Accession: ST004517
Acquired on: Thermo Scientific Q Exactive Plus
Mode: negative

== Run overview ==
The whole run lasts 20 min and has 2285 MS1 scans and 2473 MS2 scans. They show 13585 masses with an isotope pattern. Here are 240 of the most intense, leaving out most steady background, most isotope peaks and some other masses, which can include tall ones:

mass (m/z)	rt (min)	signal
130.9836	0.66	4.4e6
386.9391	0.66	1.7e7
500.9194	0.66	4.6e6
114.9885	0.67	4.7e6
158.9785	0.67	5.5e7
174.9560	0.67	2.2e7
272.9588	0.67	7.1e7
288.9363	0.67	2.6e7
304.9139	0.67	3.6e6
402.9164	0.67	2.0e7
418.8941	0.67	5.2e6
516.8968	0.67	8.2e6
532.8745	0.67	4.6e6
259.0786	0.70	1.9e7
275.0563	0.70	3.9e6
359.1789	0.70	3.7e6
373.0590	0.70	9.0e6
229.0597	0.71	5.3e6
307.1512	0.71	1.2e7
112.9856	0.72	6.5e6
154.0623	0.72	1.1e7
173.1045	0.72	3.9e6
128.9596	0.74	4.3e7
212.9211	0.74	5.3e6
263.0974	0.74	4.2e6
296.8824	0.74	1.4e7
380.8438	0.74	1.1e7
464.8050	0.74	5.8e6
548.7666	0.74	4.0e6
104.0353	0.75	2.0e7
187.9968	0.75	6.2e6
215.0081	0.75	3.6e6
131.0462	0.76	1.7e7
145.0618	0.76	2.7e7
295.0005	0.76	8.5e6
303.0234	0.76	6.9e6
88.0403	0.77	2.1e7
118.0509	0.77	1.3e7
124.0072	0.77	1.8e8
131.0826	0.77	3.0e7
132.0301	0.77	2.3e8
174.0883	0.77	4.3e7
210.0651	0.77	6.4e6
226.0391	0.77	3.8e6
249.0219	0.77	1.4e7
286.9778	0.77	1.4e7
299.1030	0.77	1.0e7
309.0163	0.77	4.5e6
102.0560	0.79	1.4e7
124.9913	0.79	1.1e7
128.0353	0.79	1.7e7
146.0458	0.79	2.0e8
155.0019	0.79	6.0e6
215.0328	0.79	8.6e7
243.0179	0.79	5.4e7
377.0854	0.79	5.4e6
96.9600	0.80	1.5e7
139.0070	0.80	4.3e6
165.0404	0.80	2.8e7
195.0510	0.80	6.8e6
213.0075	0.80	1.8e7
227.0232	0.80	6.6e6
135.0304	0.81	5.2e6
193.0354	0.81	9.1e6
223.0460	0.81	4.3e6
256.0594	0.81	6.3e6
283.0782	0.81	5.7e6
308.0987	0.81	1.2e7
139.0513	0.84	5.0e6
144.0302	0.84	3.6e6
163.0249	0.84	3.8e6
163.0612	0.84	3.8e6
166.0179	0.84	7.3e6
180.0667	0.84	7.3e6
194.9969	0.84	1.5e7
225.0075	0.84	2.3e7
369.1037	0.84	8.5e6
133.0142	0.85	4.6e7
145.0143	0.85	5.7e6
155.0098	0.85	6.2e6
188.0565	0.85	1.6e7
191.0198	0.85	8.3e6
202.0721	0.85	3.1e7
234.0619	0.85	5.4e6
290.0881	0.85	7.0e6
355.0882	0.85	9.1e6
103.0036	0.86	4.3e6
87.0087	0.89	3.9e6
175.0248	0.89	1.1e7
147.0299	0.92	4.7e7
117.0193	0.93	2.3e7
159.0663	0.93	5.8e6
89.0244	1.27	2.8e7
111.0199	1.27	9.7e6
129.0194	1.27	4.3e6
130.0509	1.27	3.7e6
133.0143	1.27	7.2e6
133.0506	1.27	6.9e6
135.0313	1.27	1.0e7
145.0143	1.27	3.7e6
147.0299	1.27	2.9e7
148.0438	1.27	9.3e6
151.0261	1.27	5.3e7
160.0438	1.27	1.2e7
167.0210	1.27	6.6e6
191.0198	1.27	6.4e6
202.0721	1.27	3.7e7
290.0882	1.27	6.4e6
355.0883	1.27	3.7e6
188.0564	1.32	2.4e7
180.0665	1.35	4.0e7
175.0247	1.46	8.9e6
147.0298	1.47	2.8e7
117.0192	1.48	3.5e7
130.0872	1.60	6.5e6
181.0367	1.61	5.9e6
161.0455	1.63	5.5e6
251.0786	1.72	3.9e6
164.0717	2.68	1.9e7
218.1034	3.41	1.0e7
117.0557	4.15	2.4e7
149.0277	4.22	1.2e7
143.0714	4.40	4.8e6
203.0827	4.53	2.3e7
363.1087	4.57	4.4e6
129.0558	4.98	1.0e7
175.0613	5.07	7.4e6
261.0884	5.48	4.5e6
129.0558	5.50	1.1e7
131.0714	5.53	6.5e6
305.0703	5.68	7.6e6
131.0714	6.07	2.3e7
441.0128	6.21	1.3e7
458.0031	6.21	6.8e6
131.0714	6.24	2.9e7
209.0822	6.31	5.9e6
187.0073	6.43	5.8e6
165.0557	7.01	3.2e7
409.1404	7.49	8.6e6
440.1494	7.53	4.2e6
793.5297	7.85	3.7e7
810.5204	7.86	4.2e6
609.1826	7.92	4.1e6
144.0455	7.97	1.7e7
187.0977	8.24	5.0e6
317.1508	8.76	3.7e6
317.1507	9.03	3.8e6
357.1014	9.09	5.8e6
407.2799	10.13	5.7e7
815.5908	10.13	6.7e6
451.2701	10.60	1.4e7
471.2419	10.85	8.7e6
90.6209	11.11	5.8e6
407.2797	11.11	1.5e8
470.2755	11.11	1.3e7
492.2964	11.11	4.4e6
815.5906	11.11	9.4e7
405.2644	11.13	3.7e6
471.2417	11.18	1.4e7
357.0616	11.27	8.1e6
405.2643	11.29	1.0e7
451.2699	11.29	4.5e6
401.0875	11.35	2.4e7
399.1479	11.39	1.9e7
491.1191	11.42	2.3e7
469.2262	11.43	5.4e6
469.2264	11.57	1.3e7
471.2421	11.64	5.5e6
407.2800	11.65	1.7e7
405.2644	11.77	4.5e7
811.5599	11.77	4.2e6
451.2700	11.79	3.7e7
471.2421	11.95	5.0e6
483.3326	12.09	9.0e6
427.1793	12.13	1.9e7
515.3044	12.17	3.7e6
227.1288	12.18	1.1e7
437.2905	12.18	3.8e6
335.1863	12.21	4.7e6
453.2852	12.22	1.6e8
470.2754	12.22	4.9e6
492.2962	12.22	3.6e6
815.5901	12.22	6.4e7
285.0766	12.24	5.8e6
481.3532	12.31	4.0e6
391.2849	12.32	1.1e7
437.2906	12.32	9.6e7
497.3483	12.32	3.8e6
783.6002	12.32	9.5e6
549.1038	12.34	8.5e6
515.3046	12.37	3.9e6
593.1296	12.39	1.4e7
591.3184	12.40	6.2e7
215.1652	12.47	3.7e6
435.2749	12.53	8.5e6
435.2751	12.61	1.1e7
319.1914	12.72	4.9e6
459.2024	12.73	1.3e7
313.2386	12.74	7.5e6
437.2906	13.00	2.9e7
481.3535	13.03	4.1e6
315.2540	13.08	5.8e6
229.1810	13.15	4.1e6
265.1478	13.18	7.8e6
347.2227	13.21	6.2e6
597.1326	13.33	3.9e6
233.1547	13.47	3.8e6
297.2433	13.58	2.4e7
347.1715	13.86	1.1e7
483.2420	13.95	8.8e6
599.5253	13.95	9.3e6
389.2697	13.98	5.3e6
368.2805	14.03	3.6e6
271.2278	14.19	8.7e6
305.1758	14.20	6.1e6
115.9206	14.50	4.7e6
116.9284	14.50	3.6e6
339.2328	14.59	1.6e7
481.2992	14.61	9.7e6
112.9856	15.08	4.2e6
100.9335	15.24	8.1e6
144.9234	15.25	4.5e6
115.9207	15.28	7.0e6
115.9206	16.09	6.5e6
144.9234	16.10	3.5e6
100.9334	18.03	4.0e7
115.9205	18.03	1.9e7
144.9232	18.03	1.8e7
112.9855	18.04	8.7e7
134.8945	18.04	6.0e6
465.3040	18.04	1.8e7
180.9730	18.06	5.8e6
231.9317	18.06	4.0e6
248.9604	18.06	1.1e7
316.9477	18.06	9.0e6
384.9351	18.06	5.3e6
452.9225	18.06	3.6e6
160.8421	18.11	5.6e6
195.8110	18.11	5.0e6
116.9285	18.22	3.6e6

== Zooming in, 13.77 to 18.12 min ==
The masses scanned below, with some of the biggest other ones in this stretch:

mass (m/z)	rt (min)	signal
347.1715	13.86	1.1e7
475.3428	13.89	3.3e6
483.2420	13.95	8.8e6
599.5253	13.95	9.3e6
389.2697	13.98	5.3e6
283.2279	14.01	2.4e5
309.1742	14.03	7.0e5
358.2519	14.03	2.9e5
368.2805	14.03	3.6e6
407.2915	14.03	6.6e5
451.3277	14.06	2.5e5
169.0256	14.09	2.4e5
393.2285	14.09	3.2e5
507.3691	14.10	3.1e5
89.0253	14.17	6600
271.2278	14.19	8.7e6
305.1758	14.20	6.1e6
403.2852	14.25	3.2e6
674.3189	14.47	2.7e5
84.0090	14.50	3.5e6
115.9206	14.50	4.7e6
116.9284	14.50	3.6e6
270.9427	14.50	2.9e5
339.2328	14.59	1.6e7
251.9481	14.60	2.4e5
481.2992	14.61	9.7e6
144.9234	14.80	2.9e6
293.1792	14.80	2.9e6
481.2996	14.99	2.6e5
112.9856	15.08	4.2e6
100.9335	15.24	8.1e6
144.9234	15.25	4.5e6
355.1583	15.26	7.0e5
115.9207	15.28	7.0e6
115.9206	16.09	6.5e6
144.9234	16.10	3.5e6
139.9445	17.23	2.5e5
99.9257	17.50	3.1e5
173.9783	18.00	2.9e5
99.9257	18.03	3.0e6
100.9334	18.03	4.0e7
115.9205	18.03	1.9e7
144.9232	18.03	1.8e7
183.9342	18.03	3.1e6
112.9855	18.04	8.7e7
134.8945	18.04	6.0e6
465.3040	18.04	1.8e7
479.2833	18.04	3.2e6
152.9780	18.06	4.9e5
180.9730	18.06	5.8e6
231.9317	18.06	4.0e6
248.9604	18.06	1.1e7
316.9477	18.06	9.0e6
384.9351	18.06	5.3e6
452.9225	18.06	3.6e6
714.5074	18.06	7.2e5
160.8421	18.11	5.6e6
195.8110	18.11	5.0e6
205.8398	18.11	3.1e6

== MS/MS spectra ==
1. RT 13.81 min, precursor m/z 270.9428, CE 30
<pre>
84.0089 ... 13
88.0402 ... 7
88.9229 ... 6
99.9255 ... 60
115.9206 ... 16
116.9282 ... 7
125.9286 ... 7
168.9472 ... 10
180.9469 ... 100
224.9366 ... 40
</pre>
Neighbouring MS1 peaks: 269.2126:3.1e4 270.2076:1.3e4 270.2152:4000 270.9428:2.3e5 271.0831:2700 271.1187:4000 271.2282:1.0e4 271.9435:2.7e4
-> Likely inorganic or metal-containing ion.

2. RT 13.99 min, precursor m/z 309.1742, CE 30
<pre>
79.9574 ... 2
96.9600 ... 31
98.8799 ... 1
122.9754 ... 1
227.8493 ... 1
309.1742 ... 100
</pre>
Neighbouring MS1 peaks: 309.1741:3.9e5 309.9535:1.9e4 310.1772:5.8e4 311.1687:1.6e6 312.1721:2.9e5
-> [M-H]- of C14H30O5S; probably C12-ae1s (tentative), CCCCCCCCCCCCOCCOS(=O)(=O)O or a near isomer. Likely class: Organic sulfuric acids and derivatives.
Peak assignments: 309.1742 = C14H29O5S- (precursor); 96.9600 = HO4S-

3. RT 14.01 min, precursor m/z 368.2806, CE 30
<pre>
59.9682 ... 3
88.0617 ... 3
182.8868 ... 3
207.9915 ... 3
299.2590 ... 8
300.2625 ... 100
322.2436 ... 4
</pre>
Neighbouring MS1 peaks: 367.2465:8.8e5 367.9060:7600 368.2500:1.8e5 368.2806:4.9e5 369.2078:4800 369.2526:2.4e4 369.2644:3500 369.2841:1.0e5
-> Tentative composition C21H38NO4-. Much of the strong signal is not assigned to this ion.

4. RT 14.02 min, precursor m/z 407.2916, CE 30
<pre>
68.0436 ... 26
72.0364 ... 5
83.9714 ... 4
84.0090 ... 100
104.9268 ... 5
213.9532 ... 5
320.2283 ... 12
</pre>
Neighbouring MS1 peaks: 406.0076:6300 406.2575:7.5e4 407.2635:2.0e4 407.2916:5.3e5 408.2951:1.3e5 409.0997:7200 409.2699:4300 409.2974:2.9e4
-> Tentative formulas, best first: C23H39N2O4- 0.27.

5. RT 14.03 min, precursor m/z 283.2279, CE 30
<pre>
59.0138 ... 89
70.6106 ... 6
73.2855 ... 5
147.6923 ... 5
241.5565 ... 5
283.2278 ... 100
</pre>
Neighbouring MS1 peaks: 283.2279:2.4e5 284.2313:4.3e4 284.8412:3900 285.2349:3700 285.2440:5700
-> Tentative composition C17H31O3-. This ion alone may not settle the call.
Peak assignments: 283.2278 = C17H31O3- (precursor); 59.0138 = C2H3O2-

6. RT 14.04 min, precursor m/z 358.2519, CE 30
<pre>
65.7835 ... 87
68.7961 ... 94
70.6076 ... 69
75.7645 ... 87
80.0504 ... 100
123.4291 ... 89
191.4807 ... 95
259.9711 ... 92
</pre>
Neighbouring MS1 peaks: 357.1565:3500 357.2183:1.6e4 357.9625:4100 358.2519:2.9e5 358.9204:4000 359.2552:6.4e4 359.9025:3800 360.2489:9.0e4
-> Tentative composition C20H37ClNO2-. This ion alone may not settle the call. Much of the strong signal is not assigned to this ion.

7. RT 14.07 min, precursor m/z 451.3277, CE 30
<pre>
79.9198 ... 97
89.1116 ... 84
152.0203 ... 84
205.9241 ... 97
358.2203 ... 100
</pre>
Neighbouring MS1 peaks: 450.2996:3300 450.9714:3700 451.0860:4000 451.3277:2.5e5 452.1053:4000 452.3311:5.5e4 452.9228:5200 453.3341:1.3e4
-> Tentative composition C23H47O8-. This scan alone may not settle the call. Much of the strong signal is not assigned to this ion.

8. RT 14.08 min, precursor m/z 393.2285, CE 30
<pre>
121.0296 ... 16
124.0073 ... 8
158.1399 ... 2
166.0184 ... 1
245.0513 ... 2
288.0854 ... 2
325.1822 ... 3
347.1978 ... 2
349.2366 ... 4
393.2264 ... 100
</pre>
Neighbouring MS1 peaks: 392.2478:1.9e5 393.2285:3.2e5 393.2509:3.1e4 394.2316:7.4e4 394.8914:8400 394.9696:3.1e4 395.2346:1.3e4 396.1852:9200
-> Tentative composition C22H33O6-.

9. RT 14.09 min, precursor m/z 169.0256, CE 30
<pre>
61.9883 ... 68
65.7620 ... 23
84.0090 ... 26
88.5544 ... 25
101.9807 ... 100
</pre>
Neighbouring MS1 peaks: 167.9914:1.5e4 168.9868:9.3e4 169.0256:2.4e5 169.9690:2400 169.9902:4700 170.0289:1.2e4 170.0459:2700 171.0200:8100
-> Tentative composition C6H5N2O4-. Much of the strong signal is not assigned to this ion.

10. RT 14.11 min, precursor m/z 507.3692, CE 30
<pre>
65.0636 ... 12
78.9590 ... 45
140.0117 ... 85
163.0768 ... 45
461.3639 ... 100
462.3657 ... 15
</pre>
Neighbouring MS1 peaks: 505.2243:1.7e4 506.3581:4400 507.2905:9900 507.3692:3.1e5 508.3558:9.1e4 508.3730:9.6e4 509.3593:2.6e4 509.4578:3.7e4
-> Tentative composition C30H51O6-.
Peak assignments: 461.3639 = C29H49O4- (CH2O2 lost); 163.0768 = C10H11O2-; 140.0117 = C6H4O4-•

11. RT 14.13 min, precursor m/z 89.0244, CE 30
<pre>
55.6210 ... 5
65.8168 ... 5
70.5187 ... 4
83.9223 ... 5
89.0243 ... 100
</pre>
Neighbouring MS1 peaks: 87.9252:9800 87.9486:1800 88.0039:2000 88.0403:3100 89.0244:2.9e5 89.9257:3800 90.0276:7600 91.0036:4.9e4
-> Tentative composition C3H5O3-. This scan alone may not settle the call.

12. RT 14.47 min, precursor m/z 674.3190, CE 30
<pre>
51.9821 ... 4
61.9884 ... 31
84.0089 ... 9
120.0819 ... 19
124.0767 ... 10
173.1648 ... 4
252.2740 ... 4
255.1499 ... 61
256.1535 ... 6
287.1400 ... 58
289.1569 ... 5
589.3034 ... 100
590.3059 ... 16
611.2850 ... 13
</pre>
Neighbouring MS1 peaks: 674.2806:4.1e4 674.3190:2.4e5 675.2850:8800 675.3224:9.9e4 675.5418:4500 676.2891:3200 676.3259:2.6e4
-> Not annotated.

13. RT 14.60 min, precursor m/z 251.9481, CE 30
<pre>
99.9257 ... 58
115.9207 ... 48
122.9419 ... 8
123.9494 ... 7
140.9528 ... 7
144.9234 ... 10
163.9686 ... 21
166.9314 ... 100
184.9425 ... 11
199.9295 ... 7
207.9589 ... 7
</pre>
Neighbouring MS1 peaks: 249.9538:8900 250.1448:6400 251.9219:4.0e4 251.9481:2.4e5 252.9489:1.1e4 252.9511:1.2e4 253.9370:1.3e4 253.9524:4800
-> Likely inorganic or metal-containing ion.

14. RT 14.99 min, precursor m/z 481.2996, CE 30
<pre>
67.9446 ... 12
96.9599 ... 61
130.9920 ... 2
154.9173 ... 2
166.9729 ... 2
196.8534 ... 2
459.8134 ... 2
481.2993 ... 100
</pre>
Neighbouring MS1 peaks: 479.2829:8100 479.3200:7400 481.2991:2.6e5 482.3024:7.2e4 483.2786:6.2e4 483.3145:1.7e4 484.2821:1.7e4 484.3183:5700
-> Likely formula C27H46O5S ([M-H]-, ion C27H45O5S-). Likely class: Steroids and steroid derivatives.
Candidates for C27H46O5S [M-H]-, with the chance of each: larsucosterol, CC(CCCC(C)(C)O)C1CCC2C3CC=C4CC(OS(=O)(=O)O)CCC4(C)C3CCC12C (0.44); hydroxycholesterol 3-sulfate, CC(C)C(O)CCC(C)C1CCC2C3CC=C4CC(OS(=O)(=O)O)CCC4(C)C3CCC12C (0.08); hydroxycholesterol 24-sulfate, CC(C)C(CCC(C)C1CCC2C3CC=C4CC(O)CCC4(C)C3CCC12C)OS(=O)(=O)O (0.06); 26-hydroxycholesterol 3-sulfate, CC(CO)CCCC(C)C1CCC2C3CC=C4CC(OS(=O)(=O)O)CCC4(C)C3CCC12C (0.04); CC(C)CCC(O)C(C)C1CCC2C3CC=C4CC(OS(=O)(=O)O)CCC4(C)C3CCC12C (0.03); something else (0.35)
Peak assignments: 481.2993 = C27H45O5S- (precursor); 96.9599 = HO4S-

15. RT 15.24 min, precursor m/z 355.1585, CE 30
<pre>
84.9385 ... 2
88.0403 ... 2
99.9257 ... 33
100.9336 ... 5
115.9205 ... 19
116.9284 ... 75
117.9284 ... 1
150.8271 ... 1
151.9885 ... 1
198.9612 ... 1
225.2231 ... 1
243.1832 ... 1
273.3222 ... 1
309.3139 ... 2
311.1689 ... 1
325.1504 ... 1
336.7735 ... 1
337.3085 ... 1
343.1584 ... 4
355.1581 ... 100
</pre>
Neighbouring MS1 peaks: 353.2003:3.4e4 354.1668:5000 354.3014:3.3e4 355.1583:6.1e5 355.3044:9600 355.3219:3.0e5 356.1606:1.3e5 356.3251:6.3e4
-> Probably not a sample metabolite as such: iron adduct ion, FeC17H31O4-.

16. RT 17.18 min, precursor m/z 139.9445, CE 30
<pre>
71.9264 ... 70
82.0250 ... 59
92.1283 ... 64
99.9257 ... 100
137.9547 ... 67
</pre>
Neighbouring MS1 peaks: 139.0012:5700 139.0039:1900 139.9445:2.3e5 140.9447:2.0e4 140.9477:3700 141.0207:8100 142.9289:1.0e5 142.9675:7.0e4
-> Likely inorganic or metal-containing ion.

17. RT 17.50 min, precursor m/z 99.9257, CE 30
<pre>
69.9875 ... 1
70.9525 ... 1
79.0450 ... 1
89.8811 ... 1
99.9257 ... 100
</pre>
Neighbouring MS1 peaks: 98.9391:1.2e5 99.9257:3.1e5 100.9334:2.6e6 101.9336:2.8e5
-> Likely inorganic or metal-containing ion.

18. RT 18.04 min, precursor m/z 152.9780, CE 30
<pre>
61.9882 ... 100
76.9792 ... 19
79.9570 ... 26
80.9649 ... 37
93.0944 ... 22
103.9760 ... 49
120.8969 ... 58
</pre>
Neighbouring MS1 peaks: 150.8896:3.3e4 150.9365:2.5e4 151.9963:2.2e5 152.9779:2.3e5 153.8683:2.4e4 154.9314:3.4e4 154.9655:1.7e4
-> Likely inorganic or metal-containing ion.

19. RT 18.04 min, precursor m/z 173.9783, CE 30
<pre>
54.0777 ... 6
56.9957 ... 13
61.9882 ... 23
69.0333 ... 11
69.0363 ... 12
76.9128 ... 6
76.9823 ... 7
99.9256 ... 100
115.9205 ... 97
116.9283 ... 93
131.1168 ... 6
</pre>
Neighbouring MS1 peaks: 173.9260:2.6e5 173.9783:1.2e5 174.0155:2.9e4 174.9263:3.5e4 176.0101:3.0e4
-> Likely inorganic or metal-containing ion. The spectrum may be mixed.

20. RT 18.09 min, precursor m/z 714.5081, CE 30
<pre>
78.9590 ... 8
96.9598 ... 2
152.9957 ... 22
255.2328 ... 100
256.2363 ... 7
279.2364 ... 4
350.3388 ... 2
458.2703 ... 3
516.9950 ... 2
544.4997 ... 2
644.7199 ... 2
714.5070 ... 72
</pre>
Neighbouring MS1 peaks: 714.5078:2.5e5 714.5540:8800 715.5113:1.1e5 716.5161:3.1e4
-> Likely formula C39H74NO8P ([M-H]-, ion C39H73NO8P-).
Candidates for C39H74NO8P [M-H]-, with the chance of each: LNAPE 16:0/N-18:2, CCCCCC=CCC=CCCCCCCCC(=O)NCCOP(=O)(O)OCC(O)COC(=O)CCCCCCCCCCCCCCC (0.17); CCCC=CCC=CCCCCCCCC(=O)NCCOP(=O)(O)OCC(O)COC(=O)CCCCCCCCCCCCCCCCC (0.04); CCCCC=CCC=CCCCCCCCC(=O)NCCOP(=O)(O)OCC(O)COC(=O)CCCCCCCCCCCCCCCC (0.04); CCCCCCC=CCC=CCCCCCCCC(=O)NCCOP(=O)(O)OCC(O)COC(=O)CCCCCCCCCCCCCC (0.04); something else (0.71)
Peak assignments: 714.5070 = C39H73NO8P- (precursor); 255.2328 = C16H31O2-; 152.9957 = C3H6O5P-; 78.9590 = O3P-

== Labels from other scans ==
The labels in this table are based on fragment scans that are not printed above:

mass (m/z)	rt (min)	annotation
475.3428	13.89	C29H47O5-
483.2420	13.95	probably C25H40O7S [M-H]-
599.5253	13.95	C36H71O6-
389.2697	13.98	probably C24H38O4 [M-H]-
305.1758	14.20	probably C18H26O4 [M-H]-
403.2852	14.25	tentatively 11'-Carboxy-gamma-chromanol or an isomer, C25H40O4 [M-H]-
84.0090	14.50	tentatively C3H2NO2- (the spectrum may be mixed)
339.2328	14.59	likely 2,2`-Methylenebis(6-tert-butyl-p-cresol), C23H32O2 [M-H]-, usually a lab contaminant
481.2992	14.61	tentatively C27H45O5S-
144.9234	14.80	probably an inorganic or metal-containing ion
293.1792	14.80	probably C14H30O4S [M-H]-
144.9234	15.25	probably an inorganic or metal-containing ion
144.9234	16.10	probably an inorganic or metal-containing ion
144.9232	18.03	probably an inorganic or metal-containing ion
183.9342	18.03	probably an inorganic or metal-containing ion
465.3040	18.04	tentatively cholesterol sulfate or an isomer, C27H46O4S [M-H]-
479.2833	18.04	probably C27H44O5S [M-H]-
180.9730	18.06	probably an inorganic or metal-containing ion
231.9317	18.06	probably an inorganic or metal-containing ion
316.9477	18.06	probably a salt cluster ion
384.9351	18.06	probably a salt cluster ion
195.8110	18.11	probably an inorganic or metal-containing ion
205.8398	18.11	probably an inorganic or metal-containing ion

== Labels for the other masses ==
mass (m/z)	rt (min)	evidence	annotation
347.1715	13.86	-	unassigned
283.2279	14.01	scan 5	tentatively C17H31O3-
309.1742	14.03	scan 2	likely C12-ae1s (tentative) or an isomer, C14H30O5S [M-H]-, usually a lab contaminant
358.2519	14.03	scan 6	tentatively C20H37ClNO2- (the spectrum may be mixed)
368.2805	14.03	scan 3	tentatively C21H38NO4- (the spectrum may be mixed)
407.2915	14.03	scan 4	unassigned
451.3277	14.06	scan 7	tentatively C23H47O8- (the spectrum may be mixed)
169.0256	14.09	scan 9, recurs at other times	tentatively C6H5N2O4- (the spectrum may be mixed) (perhaps background, or a peak's tail)
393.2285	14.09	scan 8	tentatively C22H33O6-
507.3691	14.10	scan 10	tentatively C30H51O6-
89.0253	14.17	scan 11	tentatively C3H5O3-
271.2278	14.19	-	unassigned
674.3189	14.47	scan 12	unassigned
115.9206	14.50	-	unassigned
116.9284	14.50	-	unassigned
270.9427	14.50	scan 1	probably an inorganic or metal-containing ion
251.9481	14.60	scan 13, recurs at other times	probably an inorganic or metal-containing ion (perhaps background, or a peak's tail)
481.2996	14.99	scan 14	probably C27H46O5S [M-H]-
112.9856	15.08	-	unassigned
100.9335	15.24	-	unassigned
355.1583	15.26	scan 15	probably an iron adduct ion
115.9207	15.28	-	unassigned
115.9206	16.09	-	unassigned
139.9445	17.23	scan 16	probably an inorganic or metal-containing ion
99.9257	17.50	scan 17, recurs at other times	probably an inorganic or metal-containing ion (perhaps background, or a peak's tail)
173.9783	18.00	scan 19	probably an inorganic or metal-containing ion
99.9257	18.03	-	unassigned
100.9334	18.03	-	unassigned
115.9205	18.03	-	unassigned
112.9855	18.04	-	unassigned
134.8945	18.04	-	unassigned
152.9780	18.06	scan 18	probably an inorganic or metal-containing ion
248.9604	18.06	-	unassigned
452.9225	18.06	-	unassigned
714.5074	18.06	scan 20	probably C39H74NO8P [M-H]-
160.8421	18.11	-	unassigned